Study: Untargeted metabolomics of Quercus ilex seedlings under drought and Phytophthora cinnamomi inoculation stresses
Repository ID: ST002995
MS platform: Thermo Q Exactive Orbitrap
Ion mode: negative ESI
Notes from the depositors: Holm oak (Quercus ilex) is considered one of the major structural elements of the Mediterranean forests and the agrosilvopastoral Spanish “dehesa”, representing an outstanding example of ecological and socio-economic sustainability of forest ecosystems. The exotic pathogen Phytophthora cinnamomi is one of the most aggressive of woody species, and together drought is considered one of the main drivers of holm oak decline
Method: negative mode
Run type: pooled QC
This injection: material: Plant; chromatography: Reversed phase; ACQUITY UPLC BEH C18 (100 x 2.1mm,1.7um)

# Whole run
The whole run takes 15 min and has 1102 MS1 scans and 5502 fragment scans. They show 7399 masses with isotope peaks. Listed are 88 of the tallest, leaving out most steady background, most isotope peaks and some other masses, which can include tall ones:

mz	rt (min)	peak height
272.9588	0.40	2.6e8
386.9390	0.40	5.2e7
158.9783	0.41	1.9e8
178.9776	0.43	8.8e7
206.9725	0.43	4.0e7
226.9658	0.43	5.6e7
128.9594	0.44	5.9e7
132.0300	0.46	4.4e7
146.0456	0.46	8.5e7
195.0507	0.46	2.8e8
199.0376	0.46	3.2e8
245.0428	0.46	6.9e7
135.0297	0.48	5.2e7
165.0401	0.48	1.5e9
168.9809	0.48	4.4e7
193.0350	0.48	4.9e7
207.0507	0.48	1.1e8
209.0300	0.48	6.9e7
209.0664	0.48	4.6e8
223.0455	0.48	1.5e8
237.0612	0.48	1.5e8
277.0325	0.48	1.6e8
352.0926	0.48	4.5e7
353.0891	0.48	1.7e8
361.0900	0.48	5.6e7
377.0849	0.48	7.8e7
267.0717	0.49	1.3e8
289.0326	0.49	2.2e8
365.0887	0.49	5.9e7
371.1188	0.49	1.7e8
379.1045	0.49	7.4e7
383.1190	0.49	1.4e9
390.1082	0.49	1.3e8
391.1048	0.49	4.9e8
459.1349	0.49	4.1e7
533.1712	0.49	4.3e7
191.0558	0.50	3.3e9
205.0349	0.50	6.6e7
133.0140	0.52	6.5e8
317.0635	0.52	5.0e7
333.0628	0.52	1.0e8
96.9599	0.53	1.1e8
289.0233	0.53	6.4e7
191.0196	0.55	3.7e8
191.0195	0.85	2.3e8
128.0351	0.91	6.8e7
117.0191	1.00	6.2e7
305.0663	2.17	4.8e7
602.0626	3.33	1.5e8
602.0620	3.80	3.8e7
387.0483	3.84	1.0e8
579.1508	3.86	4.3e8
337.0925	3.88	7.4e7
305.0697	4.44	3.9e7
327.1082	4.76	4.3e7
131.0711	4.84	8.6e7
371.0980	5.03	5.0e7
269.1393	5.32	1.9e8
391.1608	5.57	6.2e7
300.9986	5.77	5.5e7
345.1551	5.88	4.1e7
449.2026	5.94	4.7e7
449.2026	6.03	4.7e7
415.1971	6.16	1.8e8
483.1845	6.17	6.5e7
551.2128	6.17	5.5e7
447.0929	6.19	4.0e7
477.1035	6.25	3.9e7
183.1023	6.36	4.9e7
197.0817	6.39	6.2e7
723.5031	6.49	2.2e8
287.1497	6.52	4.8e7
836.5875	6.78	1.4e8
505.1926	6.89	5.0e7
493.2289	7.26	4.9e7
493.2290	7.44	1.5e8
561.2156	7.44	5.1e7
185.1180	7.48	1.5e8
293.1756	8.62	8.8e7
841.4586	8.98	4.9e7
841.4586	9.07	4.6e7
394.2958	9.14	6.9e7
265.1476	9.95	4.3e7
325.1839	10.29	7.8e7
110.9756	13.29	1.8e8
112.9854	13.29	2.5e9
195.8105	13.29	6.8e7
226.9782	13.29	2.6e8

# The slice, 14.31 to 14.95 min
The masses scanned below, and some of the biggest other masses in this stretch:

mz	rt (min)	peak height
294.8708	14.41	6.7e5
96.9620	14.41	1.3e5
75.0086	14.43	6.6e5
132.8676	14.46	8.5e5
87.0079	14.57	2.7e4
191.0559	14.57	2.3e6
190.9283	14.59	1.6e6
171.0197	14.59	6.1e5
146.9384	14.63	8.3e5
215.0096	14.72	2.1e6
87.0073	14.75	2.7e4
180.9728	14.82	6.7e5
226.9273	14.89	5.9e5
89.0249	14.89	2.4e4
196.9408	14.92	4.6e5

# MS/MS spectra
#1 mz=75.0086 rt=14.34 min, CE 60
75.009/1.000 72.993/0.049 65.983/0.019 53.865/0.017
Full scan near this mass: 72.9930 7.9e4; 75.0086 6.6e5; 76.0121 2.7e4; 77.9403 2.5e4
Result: Ion formula C2H3O3-; adduct and structure open.

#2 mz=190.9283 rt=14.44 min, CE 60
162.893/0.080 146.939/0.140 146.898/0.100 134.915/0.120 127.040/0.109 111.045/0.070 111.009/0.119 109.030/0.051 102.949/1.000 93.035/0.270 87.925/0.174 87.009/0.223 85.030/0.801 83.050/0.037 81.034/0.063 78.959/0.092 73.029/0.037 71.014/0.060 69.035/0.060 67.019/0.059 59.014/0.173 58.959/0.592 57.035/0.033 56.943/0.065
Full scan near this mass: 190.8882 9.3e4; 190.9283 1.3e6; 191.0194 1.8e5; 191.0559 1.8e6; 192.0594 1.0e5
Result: Likely inorganic or metal-containing ion. This scan alone may not settle the call. (p = 0.78) The spectrum may be mixed.

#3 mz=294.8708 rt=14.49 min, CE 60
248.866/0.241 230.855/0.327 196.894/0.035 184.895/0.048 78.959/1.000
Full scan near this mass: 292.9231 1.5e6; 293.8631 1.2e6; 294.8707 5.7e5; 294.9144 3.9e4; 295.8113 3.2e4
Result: Likely inorganic or metal-containing ion. (p = 0.80)

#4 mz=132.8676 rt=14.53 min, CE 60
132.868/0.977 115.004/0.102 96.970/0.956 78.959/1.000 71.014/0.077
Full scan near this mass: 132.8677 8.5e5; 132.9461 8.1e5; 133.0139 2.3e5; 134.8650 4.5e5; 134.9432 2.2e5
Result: No confident match or formula. The spectrum may be mixed.

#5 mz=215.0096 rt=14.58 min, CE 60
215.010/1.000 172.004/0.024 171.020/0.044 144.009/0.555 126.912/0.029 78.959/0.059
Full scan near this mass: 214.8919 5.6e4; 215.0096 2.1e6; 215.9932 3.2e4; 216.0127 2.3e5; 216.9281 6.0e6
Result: Best ion formula, uncertain: C10H3N2O4-. The call may need more than this one scan. (p = 0.84).
Ranked candidates for C10H4N2O4 [M-H]-:
  pyrrolo[3,4-f]isoindole-1,3,5,7-tetrone, O=c1[nH]c(=O)c2cc3c(=O)[nH]c(=O)c3cc12, p=31%
  pyrrolo[3,4-e]isoindole-1,3,6,8-tetrone, O=c1[nH]c(=O)c2c1ccc1c(=O)[nH]c(=O)c12, p=6%
  [1,3]oxazino[4,5-g][3,1]benzoxazine-4,9-dione, O=c1ocnc2cc3c(=O)ocnc3cc12, p=4%
  3,5-diiminofuro[3,4-f][2]benzofuran-1,7-dione, N=c1oc(=O)c2cc3c(=O)oc(=N)c3cc12, p=4%
  other, p=55%

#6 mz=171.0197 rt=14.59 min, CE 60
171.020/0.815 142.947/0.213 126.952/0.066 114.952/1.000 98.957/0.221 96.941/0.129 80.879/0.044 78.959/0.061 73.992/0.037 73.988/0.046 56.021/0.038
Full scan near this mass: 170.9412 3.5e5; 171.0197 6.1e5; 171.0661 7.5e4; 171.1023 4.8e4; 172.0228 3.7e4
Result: Likely inorganic or metal-containing ion. (p = 0.80)

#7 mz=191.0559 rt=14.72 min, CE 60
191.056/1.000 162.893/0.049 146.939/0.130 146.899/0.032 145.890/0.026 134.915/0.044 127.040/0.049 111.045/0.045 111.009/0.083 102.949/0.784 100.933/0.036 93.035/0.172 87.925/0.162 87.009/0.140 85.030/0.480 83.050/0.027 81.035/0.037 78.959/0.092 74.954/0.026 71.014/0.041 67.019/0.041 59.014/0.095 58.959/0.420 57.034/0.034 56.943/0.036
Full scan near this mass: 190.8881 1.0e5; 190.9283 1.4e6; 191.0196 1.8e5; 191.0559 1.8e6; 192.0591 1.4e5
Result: Ion formula C7H11O6-; adduct and structure open.

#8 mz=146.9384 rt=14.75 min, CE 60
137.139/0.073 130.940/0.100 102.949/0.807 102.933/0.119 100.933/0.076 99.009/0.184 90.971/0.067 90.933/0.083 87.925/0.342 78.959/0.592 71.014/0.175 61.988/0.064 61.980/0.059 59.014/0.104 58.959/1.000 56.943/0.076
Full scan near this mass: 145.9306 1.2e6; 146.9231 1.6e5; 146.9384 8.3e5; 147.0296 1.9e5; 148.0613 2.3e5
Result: Likely inorganic or metal-containing ion. (p = 0.80)

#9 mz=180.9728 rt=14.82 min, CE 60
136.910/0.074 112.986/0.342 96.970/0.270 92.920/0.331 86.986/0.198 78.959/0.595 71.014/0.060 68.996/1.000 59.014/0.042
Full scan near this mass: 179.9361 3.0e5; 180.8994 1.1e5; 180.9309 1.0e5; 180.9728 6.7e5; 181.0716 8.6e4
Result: Likely inorganic or metal-containing ion. (p = 0.80)

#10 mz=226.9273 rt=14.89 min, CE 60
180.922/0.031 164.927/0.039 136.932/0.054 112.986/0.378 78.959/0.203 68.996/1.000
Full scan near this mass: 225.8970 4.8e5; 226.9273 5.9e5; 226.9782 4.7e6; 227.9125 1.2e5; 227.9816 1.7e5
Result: Likely inorganic or metal-containing ion. (p = 0.80) The spectrum may be mixed.

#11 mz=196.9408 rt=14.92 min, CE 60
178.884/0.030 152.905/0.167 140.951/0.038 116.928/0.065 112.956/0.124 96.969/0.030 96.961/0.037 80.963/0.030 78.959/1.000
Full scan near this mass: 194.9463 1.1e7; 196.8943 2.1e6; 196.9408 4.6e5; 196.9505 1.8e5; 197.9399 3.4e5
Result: Likely inorganic or metal-containing ion. (p = 0.80) The spectrum may be mixed.

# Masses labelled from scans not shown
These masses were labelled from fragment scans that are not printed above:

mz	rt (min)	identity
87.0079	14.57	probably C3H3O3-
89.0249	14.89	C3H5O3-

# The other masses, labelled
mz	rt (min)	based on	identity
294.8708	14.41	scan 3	probably an inorganic or metal-containing ion
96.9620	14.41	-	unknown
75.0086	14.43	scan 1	probably C2H3O3-
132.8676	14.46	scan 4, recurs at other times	unknown (perhaps background, or a peak's tail)
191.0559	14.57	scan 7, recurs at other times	probably C7H11O6- (perhaps background, or a peak's tail)
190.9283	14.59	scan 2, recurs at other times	probably an inorganic or metal-containing ion (perhaps background, or a peak's tail)
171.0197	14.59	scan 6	probably an inorganic or metal-containing ion
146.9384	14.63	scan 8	probably an inorganic or metal-containing ion
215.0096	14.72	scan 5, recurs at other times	tentatively C10H3N2O4- (perhaps background, or a peak's tail)
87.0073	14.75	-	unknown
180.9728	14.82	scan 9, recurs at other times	probably an inorganic or metal-containing ion (perhaps background, or a peak's tail)
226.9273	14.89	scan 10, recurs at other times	probably an inorganic or metal-containing ion (perhaps background, or a peak's tail)
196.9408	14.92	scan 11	probably an inorganic or metal-containing ion